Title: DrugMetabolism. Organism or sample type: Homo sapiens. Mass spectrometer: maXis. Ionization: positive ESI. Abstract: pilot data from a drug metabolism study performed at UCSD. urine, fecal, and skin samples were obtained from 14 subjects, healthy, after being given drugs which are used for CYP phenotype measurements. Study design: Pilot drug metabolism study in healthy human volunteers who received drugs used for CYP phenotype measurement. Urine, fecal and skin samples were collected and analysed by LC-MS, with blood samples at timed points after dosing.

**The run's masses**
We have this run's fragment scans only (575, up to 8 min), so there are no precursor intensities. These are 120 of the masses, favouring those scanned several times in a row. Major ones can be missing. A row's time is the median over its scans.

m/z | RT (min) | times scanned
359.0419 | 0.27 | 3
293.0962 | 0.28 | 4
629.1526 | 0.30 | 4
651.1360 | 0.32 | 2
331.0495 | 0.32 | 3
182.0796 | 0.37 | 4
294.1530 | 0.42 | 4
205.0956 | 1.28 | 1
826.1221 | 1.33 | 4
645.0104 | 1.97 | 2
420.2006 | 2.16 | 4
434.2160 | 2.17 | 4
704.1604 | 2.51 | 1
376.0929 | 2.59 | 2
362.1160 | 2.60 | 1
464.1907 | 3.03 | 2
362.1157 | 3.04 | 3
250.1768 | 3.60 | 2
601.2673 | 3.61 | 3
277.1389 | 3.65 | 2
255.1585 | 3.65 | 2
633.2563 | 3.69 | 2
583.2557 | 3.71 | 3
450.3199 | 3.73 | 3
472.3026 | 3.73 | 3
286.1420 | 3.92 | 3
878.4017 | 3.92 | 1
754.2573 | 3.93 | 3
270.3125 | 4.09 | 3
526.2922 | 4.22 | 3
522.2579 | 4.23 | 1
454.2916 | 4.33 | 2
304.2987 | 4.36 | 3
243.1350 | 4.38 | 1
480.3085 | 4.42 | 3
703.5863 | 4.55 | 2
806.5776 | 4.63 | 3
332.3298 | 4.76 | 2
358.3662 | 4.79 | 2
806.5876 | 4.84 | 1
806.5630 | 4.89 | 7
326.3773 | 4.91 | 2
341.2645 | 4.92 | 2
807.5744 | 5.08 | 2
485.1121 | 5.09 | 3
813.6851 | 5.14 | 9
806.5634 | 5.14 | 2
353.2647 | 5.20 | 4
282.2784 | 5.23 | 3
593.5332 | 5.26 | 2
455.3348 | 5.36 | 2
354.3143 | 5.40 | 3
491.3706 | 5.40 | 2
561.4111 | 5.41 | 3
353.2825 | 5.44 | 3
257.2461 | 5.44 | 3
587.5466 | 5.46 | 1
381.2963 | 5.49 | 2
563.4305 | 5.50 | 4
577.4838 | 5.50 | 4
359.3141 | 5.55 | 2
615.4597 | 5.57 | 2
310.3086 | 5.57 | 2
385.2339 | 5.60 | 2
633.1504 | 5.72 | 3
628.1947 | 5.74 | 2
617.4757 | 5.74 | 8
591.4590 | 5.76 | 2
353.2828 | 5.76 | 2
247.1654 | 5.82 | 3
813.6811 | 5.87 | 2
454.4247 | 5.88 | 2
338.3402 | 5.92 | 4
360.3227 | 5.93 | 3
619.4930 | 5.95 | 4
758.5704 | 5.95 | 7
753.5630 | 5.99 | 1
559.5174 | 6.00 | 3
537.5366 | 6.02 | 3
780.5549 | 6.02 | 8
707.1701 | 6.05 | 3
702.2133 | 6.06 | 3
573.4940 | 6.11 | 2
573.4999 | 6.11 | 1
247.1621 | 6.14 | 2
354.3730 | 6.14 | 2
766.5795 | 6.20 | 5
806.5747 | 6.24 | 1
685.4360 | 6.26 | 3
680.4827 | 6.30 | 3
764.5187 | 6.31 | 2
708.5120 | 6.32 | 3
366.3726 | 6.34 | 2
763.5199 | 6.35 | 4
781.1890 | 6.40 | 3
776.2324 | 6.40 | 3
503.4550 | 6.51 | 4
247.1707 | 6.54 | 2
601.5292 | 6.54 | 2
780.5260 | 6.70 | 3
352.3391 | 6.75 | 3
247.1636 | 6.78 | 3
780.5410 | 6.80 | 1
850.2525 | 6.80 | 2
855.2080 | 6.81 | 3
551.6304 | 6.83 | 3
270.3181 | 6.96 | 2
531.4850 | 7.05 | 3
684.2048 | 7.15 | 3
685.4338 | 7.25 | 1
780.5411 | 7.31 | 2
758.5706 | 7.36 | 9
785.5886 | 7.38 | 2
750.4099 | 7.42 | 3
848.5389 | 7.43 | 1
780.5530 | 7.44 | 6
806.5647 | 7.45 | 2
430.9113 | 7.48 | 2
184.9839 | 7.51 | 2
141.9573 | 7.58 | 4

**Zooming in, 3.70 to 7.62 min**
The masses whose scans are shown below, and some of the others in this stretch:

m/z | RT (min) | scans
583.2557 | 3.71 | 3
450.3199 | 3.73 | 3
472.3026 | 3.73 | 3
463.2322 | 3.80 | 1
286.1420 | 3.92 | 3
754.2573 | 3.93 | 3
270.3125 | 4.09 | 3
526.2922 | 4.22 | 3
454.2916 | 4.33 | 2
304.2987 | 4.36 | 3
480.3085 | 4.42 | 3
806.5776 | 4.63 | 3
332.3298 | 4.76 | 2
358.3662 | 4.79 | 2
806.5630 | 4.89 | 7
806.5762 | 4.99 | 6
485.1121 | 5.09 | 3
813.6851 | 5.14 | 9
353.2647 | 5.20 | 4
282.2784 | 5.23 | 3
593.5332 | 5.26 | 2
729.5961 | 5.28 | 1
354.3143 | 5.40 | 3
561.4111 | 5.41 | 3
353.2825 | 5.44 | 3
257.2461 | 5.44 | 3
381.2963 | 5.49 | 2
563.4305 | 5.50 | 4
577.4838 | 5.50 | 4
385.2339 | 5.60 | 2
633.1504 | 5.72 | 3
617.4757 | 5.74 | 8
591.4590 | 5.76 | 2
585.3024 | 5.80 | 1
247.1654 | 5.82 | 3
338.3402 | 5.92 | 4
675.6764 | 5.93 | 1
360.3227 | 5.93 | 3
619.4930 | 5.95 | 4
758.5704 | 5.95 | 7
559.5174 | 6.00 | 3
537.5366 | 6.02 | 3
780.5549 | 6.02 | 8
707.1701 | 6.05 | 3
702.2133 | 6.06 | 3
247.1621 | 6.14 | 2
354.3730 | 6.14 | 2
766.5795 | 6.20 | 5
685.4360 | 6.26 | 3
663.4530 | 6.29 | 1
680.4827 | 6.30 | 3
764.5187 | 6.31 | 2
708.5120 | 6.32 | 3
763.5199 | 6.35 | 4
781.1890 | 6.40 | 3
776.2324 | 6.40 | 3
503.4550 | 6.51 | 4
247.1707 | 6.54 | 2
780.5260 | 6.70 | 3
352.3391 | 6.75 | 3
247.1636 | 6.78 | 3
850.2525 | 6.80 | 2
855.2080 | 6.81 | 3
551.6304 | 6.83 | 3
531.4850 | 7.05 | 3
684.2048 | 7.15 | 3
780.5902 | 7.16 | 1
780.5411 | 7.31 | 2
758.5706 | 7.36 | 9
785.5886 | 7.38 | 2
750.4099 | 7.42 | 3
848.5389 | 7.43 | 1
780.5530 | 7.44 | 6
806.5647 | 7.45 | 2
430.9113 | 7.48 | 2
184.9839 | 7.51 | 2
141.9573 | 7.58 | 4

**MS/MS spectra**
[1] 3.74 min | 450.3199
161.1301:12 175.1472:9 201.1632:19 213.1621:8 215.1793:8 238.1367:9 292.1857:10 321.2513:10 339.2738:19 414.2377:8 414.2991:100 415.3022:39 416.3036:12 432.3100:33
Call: Level 3: C26H43NO5 | [M+H]+ | Glycoursodeoxycholic acid or isomer | CC(CCC(=O)NCC(=O)O)C1CCC2C3C(O)CC4CC(O)CCC4(C)C3CCC12C The spectrum does not separate it from Glycohyodeoxycholic acid (CC(CCC(=O)NCC(=O)O)C1CCC2C3CC(O)C4CC(O)CCC4(C)C3CCC12C). (Steroids and steroid derivatives).
Peaks: 432.3100 = C26H42NO4+ (loss of H2O); 414.2991 = C26H40NO3+ (loss of 2 H2O); 215.1793 = C16H23+; 213.1621 = C16H21+; 201.1632 = C15H21+; 175.1472 = C13H19+; 161.1301 = C12H17+

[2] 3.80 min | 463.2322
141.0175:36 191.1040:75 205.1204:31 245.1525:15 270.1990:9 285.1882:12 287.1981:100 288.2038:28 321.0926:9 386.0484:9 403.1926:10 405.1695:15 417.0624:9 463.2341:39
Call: Ion formula C25H35O8+; adduct and structure open. (p = 0.97).
Peaks: 463.2341 = C25H35O8+ (precursor); 321.0926 = C16H17O7+ (loss of C9H18O); 287.1981 = C19H27O2+ (loss of C6H8O6); 245.1525 = C16H21O2+; 205.1204 = C13H17O2+; 191.1040 = C12H15O2+; 141.0175 = C6H5O4+

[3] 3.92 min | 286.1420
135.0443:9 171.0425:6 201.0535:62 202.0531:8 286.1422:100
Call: Ion formula C17H20NO3+; adduct and structure open. (p = 1.00). Class: Benzodioxoles.
Peaks: 286.1422 = C17H20NO3+ (precursor); 201.0535 = C12H9O3+ (loss of C5H11N); 171.0425 = C11H7O2+ (loss of C6H13NO); 135.0443 = C8H7O2+ (loss of C9H13NO)

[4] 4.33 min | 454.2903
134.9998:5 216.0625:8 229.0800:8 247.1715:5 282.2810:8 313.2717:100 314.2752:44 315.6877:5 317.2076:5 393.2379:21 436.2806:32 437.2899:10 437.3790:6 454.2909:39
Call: [M+H]+ of LPE 16:0, C21H44NO7P (rule-based lipid annotation).
Peaks: 454.2909 = C21H45NO7P+ (precursor); 436.2806 = C21H43NO6P+ (loss of H2O); 393.2379 = C19H38O6P+ (loss of C2H7NO); 317.2076 = C20H29O3+; 313.2717 = C19H37O3+ (loss of C2H8NO4P)

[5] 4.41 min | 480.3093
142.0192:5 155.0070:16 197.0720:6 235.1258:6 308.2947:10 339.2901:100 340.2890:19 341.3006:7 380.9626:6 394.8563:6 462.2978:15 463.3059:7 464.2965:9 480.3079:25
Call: Lipid: LPE 18:1 (C23H46NO7P, [M+H]+).
Peaks: 480.3079 = C23H47NO7P+ (precursor); 462.2978 = C23H45NO6P+ (loss of H2O); 341.3006 = C21H41O3+ (loss of C2H6NO4P); 339.2901 = C21H39O3+ (loss of C2H8NO4P); 308.2947 = C20H38NO+ (loss of C3H9O6P)

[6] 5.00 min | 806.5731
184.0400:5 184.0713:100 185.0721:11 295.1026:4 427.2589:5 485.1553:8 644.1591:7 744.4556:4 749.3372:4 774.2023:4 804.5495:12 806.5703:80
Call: [M+H]+ of PC 38:6, C46H80NO8P (rule-based lipid annotation).
Peaks: 806.5703 = C46H81NO8P+ (precursor); 184.0713 = C5H15NO4P+; 184.0400 = C11H6NO2+

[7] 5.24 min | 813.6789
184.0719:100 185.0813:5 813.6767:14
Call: Fragments are those of a sphingomyelin. Mass fits SM 42:2;O2, C47H93N2O6P, as [M+H]+.
Peaks: 813.6767 = C47H94N2O6P+ (precursor); 184.0719 = C5H15NO4P+

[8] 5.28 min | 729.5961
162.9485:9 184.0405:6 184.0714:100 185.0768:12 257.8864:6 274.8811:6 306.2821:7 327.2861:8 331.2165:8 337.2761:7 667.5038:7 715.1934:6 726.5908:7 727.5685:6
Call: Tentatively the lipid SM 36:2;O2 (C41H81N2O6P, [M+H]+). A better scan would help confirm this. (p = 0.52).
Peaks: 327.2861 = C20H39O3+; 184.0714 = C5H15NO4P+

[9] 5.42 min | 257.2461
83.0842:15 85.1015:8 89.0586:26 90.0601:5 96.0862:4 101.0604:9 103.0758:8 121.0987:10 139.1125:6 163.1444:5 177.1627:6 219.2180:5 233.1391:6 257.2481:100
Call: Ion formula C16H33O2+; adduct and structure open. (p = 0.96). Class: Fatty Acyls.
Peaks: 257.2481 = C16H33O2+ (precursor); 177.1627 = C13H21+; 139.1125 = C9H15O+; 103.0758 = C5H11O2+ (loss of C11H22); 101.0604 = C5H9O2+ (loss of C11H24); 85.1015 = C6H13+ (loss of C10H20O2); 83.0842 = C6H11+ (loss of C10H22O2)
Chance of each structure for C16H32O2 [M+H]+: Methyl pentadecanoate, CCCCCCCCCCCCCCC(=O)OC 0.25; Palmitic acid, CCCCCCCCCCCCCCCC(=O)O 0.05; Ethyl myristate, CCCCCCCCCCCCCC(=O)OCC 0.03; not listed 0.67

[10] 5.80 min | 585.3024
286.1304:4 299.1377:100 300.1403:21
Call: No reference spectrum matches. Candidate ion formulas, none certain: C26H50O12P+ 0.15.

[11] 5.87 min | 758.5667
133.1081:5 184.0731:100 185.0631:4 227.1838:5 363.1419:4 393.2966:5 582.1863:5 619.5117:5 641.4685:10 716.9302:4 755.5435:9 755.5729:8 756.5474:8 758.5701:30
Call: phosphatidylcholine; PC 34:2; C42H80NO8P; [M+H]+.
Peaks: 758.5701 = C42H81NO8P+ (precursor); 641.4685 = C40H66O4P+; 393.2966 = C24H41O4+

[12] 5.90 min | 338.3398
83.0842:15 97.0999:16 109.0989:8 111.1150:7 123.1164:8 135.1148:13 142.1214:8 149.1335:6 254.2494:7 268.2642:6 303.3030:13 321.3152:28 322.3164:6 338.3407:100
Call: Ion formula C22H44NO+; adduct and structure open. (p = 1.00). Class: Fatty Acyls.
Peaks: 338.3407 = C22H44NO+ (precursor); 321.3152 = C22H41O+ (loss of NH3); 303.3030 = C22H39+ (loss of H2O + NH3); 268.2642 = C17H34NO+ (loss of C5H10); 254.2494 = C16H32NO+ (loss of C6H12); 149.1335 = C11H17+; 142.1214 = C8H16NO+ (loss of C14H28); 135.1148 = C10H15+; 123.1164 = C9H15+; 111.1150 = C8H15+; 97.0999 = C7H13+; 83.0842 = C6H11+

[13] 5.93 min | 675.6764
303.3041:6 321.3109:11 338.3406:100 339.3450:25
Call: Ion formula C44H87N2O2+; adduct and structure open. (p = 0.99). Class: Fatty Acyls.
Peaks: 338.3406 = C22H44NO+; 321.3109 = C22H41O+; 303.3041 = C22H39+

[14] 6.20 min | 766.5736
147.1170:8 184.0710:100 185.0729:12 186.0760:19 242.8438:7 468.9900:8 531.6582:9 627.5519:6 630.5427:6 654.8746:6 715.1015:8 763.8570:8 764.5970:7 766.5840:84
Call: ether phosphatidylcholine; PC O-36:5; C44H80NO7P; [M+H]+.
Peaks: 630.5427 = C40H72NO4+ (loss of C4H9O3P); 184.0710 = C5H15NO4P+; 147.1170 = C11H15+

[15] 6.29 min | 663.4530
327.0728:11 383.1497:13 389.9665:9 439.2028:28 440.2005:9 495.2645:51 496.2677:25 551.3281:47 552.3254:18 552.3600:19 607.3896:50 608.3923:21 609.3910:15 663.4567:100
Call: C42H63O4P, [M+H]+: Tris(2,4-di-tert-butylphenyl)phosphate or an isomer (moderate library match). c1(OP(=O)(Oc2ccc(C(C)(C)C)cc2C(C)(C)C)Oc2ccc(C(C)(C)C)cc2C(C)(C)C)ccc(C(C)(C)C)cc1C(C)(C)C. Belongs to Organic acids and derivatives > Organic phosphoric acids and derivatives.
Peaks: 663.4567 = C42H64O4P+ (precursor); 607.3896 = C38H56O4P+ (loss of C4H8); 551.3281 = C34H48O4P+ (loss of C8H16); 495.2645 = C30H40O4P+ (loss of C12H24); 439.2028 = C26H32O4P+

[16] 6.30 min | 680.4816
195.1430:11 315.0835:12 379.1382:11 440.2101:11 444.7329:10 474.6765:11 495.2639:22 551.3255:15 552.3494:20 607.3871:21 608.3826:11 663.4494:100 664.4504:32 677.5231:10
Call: Elutes with scan 15, and the two masses fit one molecule, C42H63O4P, as [M+H]+ there and [M+NH4]+ here. Likely Tris(2,4-di-tert-butylphenyl)phosphate, CC(C)(C)c1ccc(OP(=O)(Oc2ccc(C(C)(C)C)cc2C(C)(C)C)Oc2ccc(C(C)(C)C)cc2C(C)(C)C)c(C(C)(C)C)c1 (C42H63O4P, [M+NH4]+). (p = 0.75). Class: Organic phosphoric acids and derivatives. A better scan would help confirm this.
Peaks: 663.4494 = C42H64O4P+ (loss of NH3); 608.3826 = C37H55NO4P+ (loss of C5H12); 607.3871 = C38H56O4P+ (loss of C4H11N); 551.3255 = C34H48O4P+ (loss of C8H19N); 495.2639 = C30H40O4P+ (loss of C12H27N)
Chance of each structure for C42H63O4P [M+NH4]+: Tris(2,4-di-tert-butylphenyl)phosphate, CC(C)(C)c1ccc(OP(=O)(Oc2ccc(C(C)(C)C)cc2C(C)(C)C)Oc2ccc(C(C)(C)C)cc2C(C)(C)C)c(C(C)(C)C)c1 0.75; not listed 0.25

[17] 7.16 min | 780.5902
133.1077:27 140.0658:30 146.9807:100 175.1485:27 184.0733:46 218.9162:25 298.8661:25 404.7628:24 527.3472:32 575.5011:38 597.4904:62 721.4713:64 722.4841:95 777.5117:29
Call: Tentative composition C43H84NNaO7P+. This ion alone may not settle the call.

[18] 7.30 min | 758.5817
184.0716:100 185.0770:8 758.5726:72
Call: Tentatively the lipid SM 36:4;O3 (C41H77N2O7P, [M+NH4]+). (p = 0.58)

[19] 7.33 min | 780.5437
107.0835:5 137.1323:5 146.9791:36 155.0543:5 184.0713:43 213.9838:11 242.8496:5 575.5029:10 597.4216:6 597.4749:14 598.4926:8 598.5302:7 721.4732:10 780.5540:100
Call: Tentative composition C42H80NNaO8P+. A better scan would help confirm this. (p = 0.84).
Peaks: 780.5540 = C42H80NNaO8P+ (precursor); 721.4732 = C39H71NaO8P+ (loss of C3H9N); 137.1323 = C10H17+

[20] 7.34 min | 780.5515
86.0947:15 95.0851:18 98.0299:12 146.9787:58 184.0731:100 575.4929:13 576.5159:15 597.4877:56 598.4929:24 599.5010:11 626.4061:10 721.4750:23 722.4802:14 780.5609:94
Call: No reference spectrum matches. Formula: undetermined. Mass differences fit C3H9N to 721.4750. By mass alone: 86.0947 C5H12N+.

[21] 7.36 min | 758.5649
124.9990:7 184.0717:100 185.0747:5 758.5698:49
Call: Level 3: PC 34:2 | C42H80NO8P | [M+H]+.
Peaks: 758.5698 = C42H81NO8P+ (precursor); 184.0717 = C5H15NO4P+; 124.9990 = C2H6O4P+

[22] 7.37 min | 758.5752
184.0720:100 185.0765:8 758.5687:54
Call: Tentatively the lipid PC 34:2 (C42H80NO8P, [M+H]+). A better scan would help confirm this. (p = 0.50).
Peaks: 758.5687 = C42H81NO8P+ (precursor); 184.0720 = C5H15NO4P+

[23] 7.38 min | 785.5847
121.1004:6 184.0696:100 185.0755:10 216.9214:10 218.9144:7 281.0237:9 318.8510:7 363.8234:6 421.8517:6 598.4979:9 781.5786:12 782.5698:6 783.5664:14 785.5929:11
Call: Tentative composition C43H82N2O8P+.

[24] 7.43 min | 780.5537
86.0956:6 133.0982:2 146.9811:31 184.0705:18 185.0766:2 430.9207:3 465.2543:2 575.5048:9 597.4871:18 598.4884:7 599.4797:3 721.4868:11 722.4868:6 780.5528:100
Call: Elutes with scan 21, and the two masses fit one molecule, C42H80NO8P, as [M+H]+ there and [M+Na]+ here. Probably PC 34:2, C42H80NO8P, as [M+Na]+. This ion alone may not settle the call. (p = 0.90).
Peaks: 780.5528 = C42H80NNaO8P+ (precursor); 575.5048 = C37H67O4+; 146.9811 = C2H5NaO4P+; 86.0956 = C5H12N+

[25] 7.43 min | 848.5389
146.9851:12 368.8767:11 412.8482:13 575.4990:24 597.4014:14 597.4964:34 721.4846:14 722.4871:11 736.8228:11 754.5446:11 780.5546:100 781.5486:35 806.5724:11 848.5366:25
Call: Tentative composition C45H80NNaO10P+. This ion alone may not settle the call.

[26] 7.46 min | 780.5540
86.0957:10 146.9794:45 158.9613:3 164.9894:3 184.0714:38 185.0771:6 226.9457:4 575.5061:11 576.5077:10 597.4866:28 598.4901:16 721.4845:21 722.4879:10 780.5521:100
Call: Appears at about the same time as scan 21, and the two masses fit one molecule, C42H80NO8P, as [M+H]+ there and [M+Na]+ here. That would make the ion C42H80NNaO8P+.
Peaks: 780.5521 = C42H80NNaO8P+ (precursor); 575.5061 = C37H67O4+; 86.0957 = C5H12N+

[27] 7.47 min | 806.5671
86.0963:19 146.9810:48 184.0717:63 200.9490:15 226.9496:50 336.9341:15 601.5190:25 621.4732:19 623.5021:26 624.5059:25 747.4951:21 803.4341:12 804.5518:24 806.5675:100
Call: Ion formula C46H81NO8P+; adduct and structure open. A better scan would help confirm this.

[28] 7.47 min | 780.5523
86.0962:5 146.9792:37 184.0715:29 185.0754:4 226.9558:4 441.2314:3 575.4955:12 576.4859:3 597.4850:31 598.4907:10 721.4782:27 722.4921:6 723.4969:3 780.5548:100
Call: Comes out with scan 21, and the two masses fit one molecule, C42H80NO8P, as [M+H]+ there and [M+Na]+ here. That would make the ion C42H80NNaO8P+.
Peaks: 780.5548 = C42H80NNaO8P+ (precursor); 723.4969 = C39H73NaO8P+ (loss of C3H7N); 721.4782 = C39H71NaO8P+ (loss of C3H9N); 86.0962 = C5H12N+

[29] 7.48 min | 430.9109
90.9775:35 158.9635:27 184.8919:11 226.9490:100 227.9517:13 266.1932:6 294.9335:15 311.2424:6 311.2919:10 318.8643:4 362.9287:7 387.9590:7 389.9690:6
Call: Likely salt cluster ion. (p = 0.80)

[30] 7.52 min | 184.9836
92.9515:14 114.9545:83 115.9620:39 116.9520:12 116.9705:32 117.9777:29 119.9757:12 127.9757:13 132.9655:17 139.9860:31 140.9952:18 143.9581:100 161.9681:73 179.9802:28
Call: Likely inorganic or metal-containing ion. (p = 0.80)

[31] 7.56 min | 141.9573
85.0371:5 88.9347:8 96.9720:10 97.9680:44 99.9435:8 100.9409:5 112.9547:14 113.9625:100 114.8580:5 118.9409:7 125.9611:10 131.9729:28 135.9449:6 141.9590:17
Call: Likely inorganic or metal-containing ion. (p = 0.80)

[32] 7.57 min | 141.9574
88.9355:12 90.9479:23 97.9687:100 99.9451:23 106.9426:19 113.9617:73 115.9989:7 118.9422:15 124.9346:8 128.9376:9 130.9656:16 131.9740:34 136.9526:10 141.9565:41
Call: Likely inorganic or metal-containing ion. (p = 0.80)

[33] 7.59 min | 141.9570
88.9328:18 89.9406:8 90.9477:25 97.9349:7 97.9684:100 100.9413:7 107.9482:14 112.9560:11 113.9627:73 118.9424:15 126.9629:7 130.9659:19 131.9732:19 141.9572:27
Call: Likely inorganic or metal-containing ion. (p = 0.80)

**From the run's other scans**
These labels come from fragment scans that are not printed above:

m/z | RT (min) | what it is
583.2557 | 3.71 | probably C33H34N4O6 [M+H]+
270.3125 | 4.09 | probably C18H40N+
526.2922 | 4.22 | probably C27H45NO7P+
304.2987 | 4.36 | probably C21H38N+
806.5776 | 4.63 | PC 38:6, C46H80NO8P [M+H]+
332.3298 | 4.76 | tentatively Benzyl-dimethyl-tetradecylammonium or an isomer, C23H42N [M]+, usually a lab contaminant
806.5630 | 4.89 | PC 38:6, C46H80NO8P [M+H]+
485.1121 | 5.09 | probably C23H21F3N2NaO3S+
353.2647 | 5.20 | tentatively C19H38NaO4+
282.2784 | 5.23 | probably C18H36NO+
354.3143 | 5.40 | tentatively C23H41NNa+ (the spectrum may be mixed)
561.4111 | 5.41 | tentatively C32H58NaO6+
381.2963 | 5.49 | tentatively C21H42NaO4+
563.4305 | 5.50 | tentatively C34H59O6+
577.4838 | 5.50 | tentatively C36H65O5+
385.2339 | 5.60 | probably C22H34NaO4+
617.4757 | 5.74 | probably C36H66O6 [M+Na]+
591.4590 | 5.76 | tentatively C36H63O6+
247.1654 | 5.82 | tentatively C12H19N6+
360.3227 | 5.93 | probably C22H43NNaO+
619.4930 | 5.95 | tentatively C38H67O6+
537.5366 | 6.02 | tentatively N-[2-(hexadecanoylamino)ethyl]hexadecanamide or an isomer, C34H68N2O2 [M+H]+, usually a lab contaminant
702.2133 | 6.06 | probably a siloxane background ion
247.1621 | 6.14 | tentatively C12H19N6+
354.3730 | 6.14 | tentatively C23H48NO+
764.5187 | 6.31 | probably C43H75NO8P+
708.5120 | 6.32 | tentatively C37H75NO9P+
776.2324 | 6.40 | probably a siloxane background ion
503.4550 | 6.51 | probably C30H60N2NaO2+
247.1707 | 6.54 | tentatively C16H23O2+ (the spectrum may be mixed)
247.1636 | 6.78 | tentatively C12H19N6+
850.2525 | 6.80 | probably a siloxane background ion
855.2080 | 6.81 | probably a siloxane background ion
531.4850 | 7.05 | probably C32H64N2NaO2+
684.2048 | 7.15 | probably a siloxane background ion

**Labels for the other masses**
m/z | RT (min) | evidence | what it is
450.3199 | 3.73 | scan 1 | tentatively Glycoursodeoxycholic acid or an isomer, C26H43NO5 [M+H]+
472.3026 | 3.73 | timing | probably [M+Na]+ of the molecule that gives 450.3199 (tentatively Glycoursodeoxycholic acid or an isomer)
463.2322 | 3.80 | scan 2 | C25H35O8+
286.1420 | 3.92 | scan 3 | C17H20NO3+
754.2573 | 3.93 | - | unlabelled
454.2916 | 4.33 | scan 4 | LPE 16:0, C21H44NO7P [M+H]+
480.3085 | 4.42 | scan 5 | LPE 18:1, C23H46NO7P [M+H]+
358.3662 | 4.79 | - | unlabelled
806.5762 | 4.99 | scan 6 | PC 38:6, C46H80NO8P [M+H]+
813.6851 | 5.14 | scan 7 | SM 42:2;O2, C47H93N2O6P [M+H]+
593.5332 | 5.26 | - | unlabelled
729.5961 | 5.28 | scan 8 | tentatively SM 36:2;O2, C41H81N2O6P [M+H]+
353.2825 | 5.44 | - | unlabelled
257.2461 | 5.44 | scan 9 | C16H33O2+
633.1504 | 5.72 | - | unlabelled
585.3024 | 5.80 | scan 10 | unlabelled
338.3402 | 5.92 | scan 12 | C22H44NO+
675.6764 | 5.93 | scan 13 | C44H87N2O2+
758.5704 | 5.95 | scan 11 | PC 34:2, C42H80NO8P [M+H]+
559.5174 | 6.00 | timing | probably [M+Na]+ of the molecule that gives 537.5366 (tentatively N-[2-(hexadecanoylamino)ethyl]hexadecanamide or an isomer), usually a lab contaminant
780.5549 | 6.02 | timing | probably [M+Na]+ of the molecule that gives 758.5704 (PC 34:2)
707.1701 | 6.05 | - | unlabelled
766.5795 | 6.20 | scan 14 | PC O-36:5, C44H80NO7P [M+H]+
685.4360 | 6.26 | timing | probably [M+Na]+ of the molecule that gives 680.4827 (likely Tris(2,4-di-tert-butylphenyl)phosphate), usually a lab contaminant
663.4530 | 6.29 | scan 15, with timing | probably [M+H]+ of the molecule that gives 680.4827 (likely Tris(2,4-di-tert-butylphenyl)phosphate), usually a lab contaminant
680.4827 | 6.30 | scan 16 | likely Tris(2,4-di-tert-butylphenyl)phosphate, C42H63O4P [M+NH4]+, usually a lab contaminant
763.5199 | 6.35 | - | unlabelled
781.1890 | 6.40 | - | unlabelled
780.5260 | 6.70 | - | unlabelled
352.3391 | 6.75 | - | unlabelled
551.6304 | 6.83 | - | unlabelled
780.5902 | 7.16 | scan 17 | tentatively C43H84NNaO7P+
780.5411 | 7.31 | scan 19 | tentatively C42H80NNaO8P+
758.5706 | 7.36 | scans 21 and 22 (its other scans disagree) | PC 34:2, C42H80NO8P [M+H]+
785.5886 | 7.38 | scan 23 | tentatively C43H82N2O8P+
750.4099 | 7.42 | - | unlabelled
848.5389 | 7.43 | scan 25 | tentatively C45H80NNaO10P+
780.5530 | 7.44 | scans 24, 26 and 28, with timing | probably [M+Na]+ of the molecule that gives 758.5706 (PC 34:2)
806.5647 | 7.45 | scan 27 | probably C46H81NO8P+
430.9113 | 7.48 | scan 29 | probably a salt cluster ion
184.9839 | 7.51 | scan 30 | probably an inorganic or metal-containing ion
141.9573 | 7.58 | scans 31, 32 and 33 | probably an inorganic or metal-containing ion

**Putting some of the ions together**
- At 3.73 min, 2 masses probably come from one molecule, tentatively Glycoursodeoxycholic acid or an isomer (C26H43NO5): 450.3199 [M+H]+ and 472.3026 [M+Na]+.
- At 5.95 min, 2 masses probably come from one molecule, PC 34:2 (C42H80NO8P): 758.5704 [M+H]+ and 780.5549 [M+Na]+.
- At 6.02 min, 2 masses probably come from one molecule, tentatively N-[2-(hexadecanoylamino)ethyl]hexadecanamide or an isomer (C34H68N2O2), usually a lab contaminant: 537.5366 [M+H]+ and 559.5174 [M+Na]+.
- At 6.30 min, 3 masses probably come from one molecule, likely Tris(2,4-di-tert-butylphenyl)phosphate (C42H63O4P), usually a lab contaminant: 680.4827 [M+NH4]+, 663.4530 [M+H]+ and 685.4360 [M+Na]+.
- At 7.36 min, 2 masses probably come from one molecule, PC 34:2 (C42H80NO8P): 758.5706 [M+H]+ and 780.5530 [M+Na]+.